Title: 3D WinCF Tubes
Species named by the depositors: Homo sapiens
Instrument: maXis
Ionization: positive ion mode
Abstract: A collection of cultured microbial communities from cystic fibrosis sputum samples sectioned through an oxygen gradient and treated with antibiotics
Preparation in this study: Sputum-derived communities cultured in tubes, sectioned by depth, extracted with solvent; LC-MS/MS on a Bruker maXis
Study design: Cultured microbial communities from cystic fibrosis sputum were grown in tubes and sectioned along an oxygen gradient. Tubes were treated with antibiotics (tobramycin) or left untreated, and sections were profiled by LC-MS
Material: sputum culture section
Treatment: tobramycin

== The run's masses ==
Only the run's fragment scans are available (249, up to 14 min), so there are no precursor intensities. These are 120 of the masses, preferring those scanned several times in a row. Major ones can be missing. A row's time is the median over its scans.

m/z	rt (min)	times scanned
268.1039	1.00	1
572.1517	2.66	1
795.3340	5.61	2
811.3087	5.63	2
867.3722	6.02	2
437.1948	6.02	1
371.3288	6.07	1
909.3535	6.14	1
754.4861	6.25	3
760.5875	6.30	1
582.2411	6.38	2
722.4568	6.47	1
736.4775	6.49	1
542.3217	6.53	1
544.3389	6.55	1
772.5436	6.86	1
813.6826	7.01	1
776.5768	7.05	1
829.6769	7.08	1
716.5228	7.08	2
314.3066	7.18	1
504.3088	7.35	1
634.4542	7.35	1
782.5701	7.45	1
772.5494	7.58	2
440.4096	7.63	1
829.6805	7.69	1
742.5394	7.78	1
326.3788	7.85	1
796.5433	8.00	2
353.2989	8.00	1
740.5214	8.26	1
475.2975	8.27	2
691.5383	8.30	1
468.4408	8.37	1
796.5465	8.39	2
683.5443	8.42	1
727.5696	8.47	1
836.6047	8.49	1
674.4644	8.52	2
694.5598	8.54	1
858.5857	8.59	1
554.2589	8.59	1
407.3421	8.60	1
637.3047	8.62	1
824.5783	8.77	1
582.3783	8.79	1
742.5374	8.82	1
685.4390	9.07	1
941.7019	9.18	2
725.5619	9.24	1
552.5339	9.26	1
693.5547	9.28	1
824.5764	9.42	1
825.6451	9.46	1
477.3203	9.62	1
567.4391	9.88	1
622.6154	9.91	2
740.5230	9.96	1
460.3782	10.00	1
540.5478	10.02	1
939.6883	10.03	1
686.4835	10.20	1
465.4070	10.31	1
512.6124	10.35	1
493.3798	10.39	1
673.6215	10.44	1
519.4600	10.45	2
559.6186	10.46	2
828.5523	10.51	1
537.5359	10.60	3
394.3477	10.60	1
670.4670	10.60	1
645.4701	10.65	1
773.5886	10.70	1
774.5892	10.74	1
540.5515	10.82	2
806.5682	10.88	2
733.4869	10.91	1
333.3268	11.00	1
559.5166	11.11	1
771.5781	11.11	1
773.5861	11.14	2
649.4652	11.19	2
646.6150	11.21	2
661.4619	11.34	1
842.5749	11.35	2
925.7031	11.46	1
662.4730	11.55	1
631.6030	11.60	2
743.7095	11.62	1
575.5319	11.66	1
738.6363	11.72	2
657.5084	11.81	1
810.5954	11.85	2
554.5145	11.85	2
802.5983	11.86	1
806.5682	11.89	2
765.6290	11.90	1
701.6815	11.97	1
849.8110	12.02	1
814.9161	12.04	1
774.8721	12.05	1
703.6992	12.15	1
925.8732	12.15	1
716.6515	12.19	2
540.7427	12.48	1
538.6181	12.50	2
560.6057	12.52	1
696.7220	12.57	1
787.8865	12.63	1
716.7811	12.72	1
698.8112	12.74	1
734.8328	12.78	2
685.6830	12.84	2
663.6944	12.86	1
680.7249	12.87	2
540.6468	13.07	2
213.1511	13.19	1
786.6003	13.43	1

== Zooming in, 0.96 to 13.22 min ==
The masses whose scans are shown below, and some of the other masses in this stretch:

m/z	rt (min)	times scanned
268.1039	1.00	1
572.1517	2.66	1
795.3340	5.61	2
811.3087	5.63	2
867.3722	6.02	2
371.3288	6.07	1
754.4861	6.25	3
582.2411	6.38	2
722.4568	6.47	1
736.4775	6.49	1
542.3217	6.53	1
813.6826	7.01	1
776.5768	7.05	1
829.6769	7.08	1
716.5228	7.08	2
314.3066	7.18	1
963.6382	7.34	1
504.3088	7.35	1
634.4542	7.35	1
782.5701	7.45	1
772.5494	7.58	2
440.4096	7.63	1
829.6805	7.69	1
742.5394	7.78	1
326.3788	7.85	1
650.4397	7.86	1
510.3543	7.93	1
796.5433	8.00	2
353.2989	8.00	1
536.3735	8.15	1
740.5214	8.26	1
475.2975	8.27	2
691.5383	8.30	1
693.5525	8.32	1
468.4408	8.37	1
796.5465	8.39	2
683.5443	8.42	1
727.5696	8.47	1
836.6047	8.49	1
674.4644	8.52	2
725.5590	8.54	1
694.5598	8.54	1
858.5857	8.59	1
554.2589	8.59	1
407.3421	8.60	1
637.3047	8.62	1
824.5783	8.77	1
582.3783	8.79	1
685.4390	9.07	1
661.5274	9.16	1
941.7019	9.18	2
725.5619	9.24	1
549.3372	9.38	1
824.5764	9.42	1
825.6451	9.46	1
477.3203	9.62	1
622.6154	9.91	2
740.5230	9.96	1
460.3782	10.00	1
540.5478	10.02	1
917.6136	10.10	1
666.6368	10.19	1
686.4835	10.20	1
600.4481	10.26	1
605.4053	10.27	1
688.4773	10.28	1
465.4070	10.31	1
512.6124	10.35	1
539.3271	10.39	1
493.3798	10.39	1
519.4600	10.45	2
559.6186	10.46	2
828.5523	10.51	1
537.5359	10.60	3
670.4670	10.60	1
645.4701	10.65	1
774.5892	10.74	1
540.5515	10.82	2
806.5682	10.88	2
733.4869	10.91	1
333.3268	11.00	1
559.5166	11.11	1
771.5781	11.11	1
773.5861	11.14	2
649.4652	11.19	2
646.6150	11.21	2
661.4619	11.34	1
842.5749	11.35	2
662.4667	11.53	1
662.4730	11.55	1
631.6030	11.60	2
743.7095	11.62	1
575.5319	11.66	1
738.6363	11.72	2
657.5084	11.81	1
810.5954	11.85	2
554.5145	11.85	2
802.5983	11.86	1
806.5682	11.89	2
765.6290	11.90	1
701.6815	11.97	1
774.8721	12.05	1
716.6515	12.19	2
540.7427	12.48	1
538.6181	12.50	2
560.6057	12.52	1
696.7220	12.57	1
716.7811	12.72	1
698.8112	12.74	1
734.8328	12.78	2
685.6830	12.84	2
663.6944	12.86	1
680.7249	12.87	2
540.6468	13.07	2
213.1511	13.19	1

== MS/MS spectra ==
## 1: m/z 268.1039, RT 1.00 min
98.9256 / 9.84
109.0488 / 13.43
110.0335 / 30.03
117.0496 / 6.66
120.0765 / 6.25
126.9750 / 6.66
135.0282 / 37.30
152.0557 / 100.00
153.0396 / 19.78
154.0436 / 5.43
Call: Level 2: 2'-Deoxyguanosine | C10H13N5O4 | [M+H]+ | Nc1nc2c(ncn2C2CC(O)C(CO)O2)c(=O)[nH]1. Belongs to Nucleosides, nucleotides, and analogues > Purine nucleosides.

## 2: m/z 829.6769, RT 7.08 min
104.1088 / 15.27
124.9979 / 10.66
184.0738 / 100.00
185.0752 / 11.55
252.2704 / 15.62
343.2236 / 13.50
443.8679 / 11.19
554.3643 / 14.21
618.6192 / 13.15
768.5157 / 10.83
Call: Assigned product ions: 618.6192 C41H80NO2+, 124.9979 C4HN2O3+. A weak lead: SM 42:2;O3, C47H93N2O7P, [M+H]+.

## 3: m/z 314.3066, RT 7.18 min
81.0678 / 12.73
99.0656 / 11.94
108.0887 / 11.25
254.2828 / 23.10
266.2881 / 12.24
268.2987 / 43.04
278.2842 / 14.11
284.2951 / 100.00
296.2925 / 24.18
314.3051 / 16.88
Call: Ion formula C19H40NO2+; adduct and structure open.

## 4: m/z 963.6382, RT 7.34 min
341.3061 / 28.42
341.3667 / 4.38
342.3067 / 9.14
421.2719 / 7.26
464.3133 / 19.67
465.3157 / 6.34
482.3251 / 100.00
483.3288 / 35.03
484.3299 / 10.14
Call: Tentative composition C46H97N2O14P2+. Likely class: Glycerophospholipids.

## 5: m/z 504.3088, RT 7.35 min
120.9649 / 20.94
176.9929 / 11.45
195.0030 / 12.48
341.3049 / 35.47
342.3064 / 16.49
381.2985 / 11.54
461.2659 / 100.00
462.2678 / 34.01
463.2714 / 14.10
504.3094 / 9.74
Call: Likely the lipid LPE 18:0 (C23H48NO7P, [M+Na]+). A better scan would help confirm this.

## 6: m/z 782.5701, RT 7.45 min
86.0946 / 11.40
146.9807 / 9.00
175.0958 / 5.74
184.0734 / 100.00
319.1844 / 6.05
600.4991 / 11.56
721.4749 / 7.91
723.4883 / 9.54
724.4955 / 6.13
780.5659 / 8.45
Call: Likely formula C44H80NO8P ([M+H]+, ion C44H81NO8P+). Likely class: Glycerophospholipids.

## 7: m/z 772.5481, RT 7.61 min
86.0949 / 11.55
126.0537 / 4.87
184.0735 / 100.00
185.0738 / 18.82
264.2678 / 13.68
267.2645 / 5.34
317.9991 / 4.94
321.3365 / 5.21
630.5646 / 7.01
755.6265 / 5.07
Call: Peaks explained: 630.5646 C37H76NO6+, 264.2678 C18H34N+, 126.0537 C6H8NO2+, 86.0949 C5H12N+. A weak lead: PC 34:3;O, C42H78NO9P, [M+H]+.

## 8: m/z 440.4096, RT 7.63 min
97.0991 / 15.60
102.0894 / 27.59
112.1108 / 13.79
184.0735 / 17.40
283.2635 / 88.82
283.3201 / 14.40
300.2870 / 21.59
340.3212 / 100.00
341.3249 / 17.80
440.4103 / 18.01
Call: Ion formula C27H54NO3+; adduct and structure open. A better scan would help confirm this.

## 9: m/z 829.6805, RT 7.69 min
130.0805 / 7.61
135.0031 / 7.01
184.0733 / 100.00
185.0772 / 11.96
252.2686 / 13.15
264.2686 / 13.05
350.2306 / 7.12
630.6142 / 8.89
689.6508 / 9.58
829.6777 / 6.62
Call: Tentative composition C47H94N2O7P+.

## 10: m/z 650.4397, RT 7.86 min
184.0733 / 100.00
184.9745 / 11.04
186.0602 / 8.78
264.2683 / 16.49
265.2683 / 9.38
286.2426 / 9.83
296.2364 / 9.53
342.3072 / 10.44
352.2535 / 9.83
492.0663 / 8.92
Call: Likely the lipid PC 25:1;O (C33H64NO9P, [M+H]+).

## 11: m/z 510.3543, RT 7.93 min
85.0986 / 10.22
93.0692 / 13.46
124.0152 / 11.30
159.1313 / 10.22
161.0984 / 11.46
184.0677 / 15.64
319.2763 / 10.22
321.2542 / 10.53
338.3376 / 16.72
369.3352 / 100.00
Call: Neutral losses: C2H8NO4P to 369.3352. Assigned ions: 369.3352 C23H45O3+, 338.3376 C22H44NO+, 93.0692 C7H9+. Tentative composition C25H53NO7P+. Likely class: Glycerophospholipids.

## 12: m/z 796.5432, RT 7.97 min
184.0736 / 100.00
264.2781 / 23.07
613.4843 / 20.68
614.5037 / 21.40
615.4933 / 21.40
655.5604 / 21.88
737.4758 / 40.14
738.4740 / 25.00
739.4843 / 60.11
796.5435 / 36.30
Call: Tentative composition C44H79NO9P+. A better scan would help confirm this.

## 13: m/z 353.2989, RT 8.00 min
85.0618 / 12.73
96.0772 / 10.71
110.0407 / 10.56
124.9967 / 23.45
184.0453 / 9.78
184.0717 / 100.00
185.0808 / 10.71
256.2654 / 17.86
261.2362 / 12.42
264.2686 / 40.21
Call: No confident formula. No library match.

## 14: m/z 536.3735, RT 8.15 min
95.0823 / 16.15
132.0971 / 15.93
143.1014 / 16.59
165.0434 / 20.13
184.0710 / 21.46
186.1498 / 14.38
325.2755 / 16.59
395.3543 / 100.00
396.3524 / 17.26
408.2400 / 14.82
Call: Neutral losses: C2H8NO4P to 395.3543. Ion formula C27H55NO7P+; adduct and structure open. A better scan would help confirm this.

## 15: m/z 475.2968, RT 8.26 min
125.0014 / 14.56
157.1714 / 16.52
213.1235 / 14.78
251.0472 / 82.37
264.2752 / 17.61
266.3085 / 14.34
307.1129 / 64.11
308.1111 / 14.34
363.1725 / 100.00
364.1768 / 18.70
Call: Assigned ions: 363.1725 C20H28O4P+, 213.1235 C8H22O4P+. Tentative composition C28H44O4P+. Some main peaks are unassigned, so the spectrum may be mixed.

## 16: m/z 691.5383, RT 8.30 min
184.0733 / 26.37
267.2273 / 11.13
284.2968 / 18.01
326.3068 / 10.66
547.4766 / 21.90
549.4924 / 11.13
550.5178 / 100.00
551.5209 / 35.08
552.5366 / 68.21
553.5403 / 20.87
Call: Neutral losses: C2H8NO4P to 550.5178. No confident formula. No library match.

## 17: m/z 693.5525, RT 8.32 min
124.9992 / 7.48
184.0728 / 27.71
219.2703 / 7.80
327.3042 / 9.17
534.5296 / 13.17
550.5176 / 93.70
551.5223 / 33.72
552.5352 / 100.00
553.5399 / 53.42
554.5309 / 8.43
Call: Ion formula C37H78N2O7P+; adduct and structure open. Likely class: Organic phosphoric acids and derivatives.

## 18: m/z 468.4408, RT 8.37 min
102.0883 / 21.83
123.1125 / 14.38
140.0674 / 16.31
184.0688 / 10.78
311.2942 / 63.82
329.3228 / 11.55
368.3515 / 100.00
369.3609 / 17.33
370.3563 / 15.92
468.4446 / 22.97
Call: Tentative composition C29H58NO3+.

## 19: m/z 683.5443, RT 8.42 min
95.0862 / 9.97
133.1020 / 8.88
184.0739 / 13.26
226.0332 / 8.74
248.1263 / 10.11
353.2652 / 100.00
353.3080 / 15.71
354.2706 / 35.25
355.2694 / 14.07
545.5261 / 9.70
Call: Ion formula C38H76NaO8+; adduct and structure open. A better scan would help confirm this.

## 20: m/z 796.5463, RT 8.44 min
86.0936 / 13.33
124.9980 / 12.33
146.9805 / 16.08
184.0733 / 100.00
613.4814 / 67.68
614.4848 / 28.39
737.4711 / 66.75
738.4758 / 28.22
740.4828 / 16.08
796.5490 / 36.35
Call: Neutral losses: C4H8 to 740.4828, C3H9N to 737.4711. Peaks explained: 740.4828 C38H72NNaO9P+, 737.4711 C39H71NaO9P+, 146.9805 C2H5NaO4P+. Tentative composition C42H80NNaO9P+. Likely class: Glycerophospholipids.

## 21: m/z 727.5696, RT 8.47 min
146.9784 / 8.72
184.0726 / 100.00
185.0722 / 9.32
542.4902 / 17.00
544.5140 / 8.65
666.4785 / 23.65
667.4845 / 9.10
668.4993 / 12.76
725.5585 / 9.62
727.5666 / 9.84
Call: A weak lead: SM 36:3;O2, C41H79N2O6P, [M+H]+. A better scan would help confirm this.

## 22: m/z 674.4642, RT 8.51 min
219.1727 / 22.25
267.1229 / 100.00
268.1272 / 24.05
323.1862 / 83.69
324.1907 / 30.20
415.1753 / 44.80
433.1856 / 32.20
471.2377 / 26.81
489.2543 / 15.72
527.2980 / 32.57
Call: Fragments: 433.1856 C23H29O8+, 323.1862 C18H27O5+, 267.1229 C14H19O5+. Likely CC(C)(C)c1cc(CCC(=O)OCC(CO)(CO)COC(=O)CCc2cc(C(C)(C)C)c(O)c(C(C)(C)C)c2)cc(C(C)(C)C)c1O (C39H60O8, [M+NH4]+).
Structure candidates for C39H60O8 [M+NH4]+, most likely first:
- CC(C)(C)c1cc(CCC(=O)OCC(CO)(CO)COC(=O)CCc2cc(C(C)(C)C)c(O)c(C(C)(C)C)c2)cc(C(C)(C)C)c1O, p=0.76
- something else, p=0.24

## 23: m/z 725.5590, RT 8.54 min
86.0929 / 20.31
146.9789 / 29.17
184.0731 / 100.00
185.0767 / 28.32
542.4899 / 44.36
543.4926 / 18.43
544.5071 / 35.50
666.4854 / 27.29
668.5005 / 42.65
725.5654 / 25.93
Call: Neutral losses: C3H9N to 666.4854. Tentative composition C41H78N2O6P+.

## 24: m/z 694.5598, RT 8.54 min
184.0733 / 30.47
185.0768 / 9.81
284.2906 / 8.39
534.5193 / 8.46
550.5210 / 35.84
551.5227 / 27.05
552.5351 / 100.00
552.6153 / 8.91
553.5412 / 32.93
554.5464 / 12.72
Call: Tentative composition C37H78N2O7P+. What was isolated is the M+1 isotope of that ion.

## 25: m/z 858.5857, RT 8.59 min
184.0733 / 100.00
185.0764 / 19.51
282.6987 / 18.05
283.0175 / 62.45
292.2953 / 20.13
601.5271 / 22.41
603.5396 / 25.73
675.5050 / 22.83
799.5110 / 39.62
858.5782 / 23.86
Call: Neutral losses: C3H9N to 799.5110. Tentative composition C46H85NO11P+.

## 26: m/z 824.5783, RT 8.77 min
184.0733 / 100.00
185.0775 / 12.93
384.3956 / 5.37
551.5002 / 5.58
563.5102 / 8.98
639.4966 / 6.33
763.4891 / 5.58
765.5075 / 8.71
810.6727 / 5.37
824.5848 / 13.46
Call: Fragment formulas: 765.5075 C43H74O9P+, 563.5102 C33H72O4P+, 551.5002 C35H67O4+. Likely formula C46H82NO9P ([M+H]+, ion C46H83NO9P+). Likely class: Glycerophospholipids.

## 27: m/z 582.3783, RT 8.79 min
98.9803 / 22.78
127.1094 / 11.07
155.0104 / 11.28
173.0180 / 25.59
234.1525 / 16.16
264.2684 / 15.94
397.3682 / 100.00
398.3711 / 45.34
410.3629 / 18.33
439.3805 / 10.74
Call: Likely the lipid LPS 22:0 (C28H56NO9P, [M+H]+).

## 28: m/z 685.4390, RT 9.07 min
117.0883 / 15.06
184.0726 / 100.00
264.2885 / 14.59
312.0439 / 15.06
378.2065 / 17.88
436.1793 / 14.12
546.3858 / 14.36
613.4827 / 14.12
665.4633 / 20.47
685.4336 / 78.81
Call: No confident formula. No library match.

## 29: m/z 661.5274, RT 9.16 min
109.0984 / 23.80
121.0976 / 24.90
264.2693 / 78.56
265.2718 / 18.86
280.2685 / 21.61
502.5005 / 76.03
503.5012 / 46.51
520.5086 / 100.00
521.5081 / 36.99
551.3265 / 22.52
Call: Ion formula C36H74N2O6P+; adduct and structure open. Likely class: Organic phosphoric acids and derivatives.

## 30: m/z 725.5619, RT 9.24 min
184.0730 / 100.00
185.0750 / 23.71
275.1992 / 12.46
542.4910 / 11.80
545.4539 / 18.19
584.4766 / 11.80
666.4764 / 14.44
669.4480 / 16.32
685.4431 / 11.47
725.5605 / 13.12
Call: A weak lead: SM 36:3;O3, C41H79N2O7P, [M+H-H2O]+.

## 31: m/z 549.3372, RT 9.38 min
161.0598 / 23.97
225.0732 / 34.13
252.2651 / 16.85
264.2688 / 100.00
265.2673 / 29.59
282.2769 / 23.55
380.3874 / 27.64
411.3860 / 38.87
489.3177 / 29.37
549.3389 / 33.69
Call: Neutral losses: C2H4O2 to 489.3177. Tentative composition C29H50NaO8+. This ion alone may not settle the call. Some main peaks are unassigned, so the spectrum may be mixed.

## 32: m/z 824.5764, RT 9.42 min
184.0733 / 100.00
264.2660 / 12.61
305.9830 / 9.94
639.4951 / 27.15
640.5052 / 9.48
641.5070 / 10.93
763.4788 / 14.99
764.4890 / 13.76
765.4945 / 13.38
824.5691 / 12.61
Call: Likely formula C46H82NO9P ([M+H]+, ion C46H83NO9P+). Likely class: Glycerophospholipids.

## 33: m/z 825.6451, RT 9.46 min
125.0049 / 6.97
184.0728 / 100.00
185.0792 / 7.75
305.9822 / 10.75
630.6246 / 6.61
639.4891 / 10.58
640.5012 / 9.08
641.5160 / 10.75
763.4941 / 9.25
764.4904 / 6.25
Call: Likely formula C47H86NO7P ([M+NH4]+, ion C47H90N2O7P+).

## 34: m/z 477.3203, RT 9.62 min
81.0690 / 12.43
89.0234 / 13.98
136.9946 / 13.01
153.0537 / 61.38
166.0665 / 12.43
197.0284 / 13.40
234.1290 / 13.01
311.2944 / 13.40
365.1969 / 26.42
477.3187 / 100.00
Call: Tentative composition C28H45O6+.

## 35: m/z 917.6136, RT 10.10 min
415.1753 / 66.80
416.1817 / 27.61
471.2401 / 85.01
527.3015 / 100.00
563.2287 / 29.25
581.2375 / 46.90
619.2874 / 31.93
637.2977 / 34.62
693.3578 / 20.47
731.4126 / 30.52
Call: Tentatively CC(C)(C)c1cc(CCC(=O)OCC(CO)(COC(=O)CCc2cc(C(C)(C)C)c(O)c(C(C)(C)C)c2)COC(=O)CCc2cc(C(C)(C)C)c(O)c(C(C)(C)C)c2)cc(C(C)(C)C)c1O (C56H84O10, [M+H]+). A better scan would help confirm this.
Structure candidates for C56H84O10 [M+H]+, most likely first:
- CC(C)(C)c1cc(CCC(=O)OCC(CO)(COC(=O)CCc2cc(C(C)(C)C)c(O)c(C(C)(C)C)c2)COC(=O)CCc2cc(C(C)(C)C)c(O)c(C(C)(C)C)c2)cc(C(C)(C)C)c1O, p=0.65
- something else, p=0.35

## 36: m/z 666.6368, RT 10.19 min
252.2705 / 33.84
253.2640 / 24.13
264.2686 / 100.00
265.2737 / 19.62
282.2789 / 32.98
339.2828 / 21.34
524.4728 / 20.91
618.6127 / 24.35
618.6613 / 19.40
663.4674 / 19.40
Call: A weak lead: Cer 42:1;O3, C42H83NO4, [M+H]+. Some main peaks are unassigned, so the spectrum may be mixed.

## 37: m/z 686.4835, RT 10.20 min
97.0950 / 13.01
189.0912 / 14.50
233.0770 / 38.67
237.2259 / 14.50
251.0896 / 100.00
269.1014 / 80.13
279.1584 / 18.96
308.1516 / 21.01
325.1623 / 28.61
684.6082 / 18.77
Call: Tentative composition C37H68NO10+. This ion alone may not settle the call.

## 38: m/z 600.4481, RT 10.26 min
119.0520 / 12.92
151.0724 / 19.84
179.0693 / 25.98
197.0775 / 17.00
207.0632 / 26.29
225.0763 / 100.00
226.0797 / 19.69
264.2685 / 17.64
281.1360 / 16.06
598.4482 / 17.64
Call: Likely formula C33H58O8 ([M+NH4]+, ion C33H62NO8+). A better scan would help confirm this.

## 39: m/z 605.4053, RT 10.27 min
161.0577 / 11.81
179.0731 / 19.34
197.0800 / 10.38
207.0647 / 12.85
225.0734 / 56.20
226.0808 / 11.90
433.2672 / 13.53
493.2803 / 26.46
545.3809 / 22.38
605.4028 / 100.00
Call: Comes out with scan 38, and the two masses fit one molecule, C33H58O8, as [M+NH4]+ there and [M+Na]+ here. That would make the ion C33H58NaO8+.

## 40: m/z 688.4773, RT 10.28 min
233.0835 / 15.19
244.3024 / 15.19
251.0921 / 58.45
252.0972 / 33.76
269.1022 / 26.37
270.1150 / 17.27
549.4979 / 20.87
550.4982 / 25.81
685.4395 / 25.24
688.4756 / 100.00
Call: No confident formula. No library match.

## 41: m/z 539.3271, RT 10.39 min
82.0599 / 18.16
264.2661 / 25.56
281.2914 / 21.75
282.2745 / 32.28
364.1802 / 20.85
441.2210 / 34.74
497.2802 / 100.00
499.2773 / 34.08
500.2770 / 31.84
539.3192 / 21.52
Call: Neutral losses: C3H6 to 497.2802. Tentative composition C31H49NaO4P+. This ion alone may not settle the call. Some main peaks are unassigned, so the spectrum may be mixed.

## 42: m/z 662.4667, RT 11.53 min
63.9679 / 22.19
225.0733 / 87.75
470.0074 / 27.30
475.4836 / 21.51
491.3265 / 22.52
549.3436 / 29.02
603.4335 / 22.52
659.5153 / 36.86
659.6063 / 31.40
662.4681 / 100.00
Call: No confident formula. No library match.

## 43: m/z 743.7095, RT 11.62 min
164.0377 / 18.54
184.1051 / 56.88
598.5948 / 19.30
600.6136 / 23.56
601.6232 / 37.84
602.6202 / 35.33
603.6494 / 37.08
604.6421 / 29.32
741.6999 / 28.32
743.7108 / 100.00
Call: No confident formula. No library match.

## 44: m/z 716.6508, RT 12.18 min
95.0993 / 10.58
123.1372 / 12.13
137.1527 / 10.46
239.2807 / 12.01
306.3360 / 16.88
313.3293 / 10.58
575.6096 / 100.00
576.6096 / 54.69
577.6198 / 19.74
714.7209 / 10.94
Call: No confident formula. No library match.

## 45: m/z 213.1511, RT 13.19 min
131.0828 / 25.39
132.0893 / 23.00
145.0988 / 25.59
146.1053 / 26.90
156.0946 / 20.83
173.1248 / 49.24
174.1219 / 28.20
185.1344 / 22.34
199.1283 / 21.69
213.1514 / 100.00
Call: No confident formula. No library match.

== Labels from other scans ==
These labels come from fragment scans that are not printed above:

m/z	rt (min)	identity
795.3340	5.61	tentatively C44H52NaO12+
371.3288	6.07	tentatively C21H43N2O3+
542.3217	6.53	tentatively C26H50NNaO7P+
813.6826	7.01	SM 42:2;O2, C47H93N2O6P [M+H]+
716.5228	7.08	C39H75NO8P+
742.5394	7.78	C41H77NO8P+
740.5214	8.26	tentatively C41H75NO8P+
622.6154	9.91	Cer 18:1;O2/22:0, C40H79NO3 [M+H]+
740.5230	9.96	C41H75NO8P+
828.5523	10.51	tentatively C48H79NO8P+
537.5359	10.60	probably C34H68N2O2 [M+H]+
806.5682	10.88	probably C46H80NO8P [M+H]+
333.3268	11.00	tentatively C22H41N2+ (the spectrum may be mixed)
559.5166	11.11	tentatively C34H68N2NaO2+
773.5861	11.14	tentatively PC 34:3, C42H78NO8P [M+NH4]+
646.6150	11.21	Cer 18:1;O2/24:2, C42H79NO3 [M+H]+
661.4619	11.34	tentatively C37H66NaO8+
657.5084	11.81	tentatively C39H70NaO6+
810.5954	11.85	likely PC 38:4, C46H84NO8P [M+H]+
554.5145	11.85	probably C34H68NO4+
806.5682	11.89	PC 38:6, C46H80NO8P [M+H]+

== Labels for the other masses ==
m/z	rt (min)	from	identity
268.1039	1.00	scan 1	putatively 2'-Deoxyguanosine, C10H13N5O4 [M+H]+
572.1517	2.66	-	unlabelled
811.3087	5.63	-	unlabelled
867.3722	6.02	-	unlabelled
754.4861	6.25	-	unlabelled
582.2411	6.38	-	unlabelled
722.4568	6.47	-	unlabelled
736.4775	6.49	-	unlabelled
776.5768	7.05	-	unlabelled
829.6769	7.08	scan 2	tentatively SM 42:2;O3, C47H93N2O7P [M+H]+
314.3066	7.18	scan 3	C19H40NO2+
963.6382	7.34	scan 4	tentatively C46H97N2O14P2+
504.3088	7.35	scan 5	likely LPE 18:0, C23H48NO7P [M+Na]+
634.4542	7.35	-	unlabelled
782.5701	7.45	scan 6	probably C44H80NO8P [M+H]+
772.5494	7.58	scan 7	tentatively PC 34:3;O, C42H78NO9P [M+H]+
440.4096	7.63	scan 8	probably C27H54NO3+
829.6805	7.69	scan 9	tentatively C47H94N2O7P+
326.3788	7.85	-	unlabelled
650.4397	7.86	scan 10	likely PC 25:1;O, C33H64NO9P [M+H]+
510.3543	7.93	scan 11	tentatively C25H53NO7P+
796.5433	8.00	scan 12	tentatively C44H79NO9P+
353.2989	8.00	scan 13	unlabelled
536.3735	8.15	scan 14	probably C27H55NO7P+
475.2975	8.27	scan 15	tentatively C28H44O4P+ (the spectrum may be mixed)
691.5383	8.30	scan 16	unlabelled
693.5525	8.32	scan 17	C37H78N2O7P+
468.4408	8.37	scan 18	tentatively C29H58NO3+
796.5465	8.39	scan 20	tentatively C42H80NNaO9P+
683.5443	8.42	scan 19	probably C38H76NaO8+
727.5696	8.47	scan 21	tentatively SM 36:3;O2, C41H79N2O6P [M+H]+
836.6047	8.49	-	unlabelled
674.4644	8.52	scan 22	likely CC(C)(C)c1cc(CCC(=O)OCC(CO)(CO)COC(=O)CCc2cc(C(C)(C)C)c(O)c(C(C)(C)C)c2)cc(C(C)(C)C)c1O, C39H60O8 [M+NH4]+, usually a lab contaminant
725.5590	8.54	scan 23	tentatively C41H78N2O6P+
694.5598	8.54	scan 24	perhaps an isotope peak of C37H78N2O7P+
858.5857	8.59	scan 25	tentatively C46H85NO11P+
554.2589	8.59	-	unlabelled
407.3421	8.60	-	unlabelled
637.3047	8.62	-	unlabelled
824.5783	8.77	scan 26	probably C46H82NO9P [M+H]+
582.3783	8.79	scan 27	likely LPS 22:0, C28H56NO9P [M+H]+
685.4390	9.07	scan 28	unlabelled
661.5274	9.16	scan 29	C36H74N2O6P+
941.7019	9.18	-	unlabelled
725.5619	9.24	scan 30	tentatively SM 36:3;O3, C41H79N2O7P [M+H-H2O]+
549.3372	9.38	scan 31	tentatively C29H50NaO8+ (the spectrum may be mixed)
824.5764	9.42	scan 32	probably C46H82NO9P [M+H]+
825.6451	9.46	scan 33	probably C47H86NO7P [M+NH4]+
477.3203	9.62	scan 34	tentatively C28H45O6+
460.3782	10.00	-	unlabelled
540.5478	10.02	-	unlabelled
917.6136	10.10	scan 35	tentatively CC(C)(C)c1cc(CCC(=O)OCC(CO)(COC(=O)CCc2cc(C(C)(C)C)c(O)c(C(C)(C)C)c2)COC(=O)CCc2cc(C(C)(C)C)c(O)c(C(C)(C)C)c2)cc(C(C)(C)C)c1O, C56H84O10 [M+H]+, usually a lab contaminant
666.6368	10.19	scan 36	tentatively Cer 42:1;O3, C42H83NO4 [M+H]+ (the spectrum may be mixed)
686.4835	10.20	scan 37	tentatively C37H68NO10+
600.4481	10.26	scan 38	probably C33H58O8 [M+NH4]+
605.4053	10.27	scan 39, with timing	probably [M+Na]+ of the molecule that gives 600.4481 (C33H58O8)
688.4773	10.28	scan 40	unlabelled
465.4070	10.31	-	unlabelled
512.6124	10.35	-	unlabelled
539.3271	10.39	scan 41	tentatively C31H49NaO4P+ (the spectrum may be mixed)
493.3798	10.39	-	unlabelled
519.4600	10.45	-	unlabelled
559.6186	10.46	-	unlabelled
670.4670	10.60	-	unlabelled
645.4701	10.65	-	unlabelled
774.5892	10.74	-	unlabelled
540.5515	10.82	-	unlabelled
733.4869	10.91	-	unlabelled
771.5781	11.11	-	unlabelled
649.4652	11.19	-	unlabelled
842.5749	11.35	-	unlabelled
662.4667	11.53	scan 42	unlabelled
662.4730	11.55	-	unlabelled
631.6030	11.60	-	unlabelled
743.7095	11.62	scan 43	unlabelled
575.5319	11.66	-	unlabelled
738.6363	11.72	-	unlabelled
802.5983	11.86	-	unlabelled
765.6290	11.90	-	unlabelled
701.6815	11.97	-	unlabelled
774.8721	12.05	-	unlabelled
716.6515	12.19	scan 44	unlabelled
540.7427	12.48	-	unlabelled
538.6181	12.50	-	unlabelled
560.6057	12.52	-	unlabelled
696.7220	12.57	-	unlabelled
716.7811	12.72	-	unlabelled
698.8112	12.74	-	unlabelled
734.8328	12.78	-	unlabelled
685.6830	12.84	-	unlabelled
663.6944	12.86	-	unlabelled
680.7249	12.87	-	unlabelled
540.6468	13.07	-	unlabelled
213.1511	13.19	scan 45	unlabelled

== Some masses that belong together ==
- At 10.26 min, 2 masses probably come from one molecule, C33H58O8: 600.4481 [M+NH4]+ and 605.4053 [M+Na]+.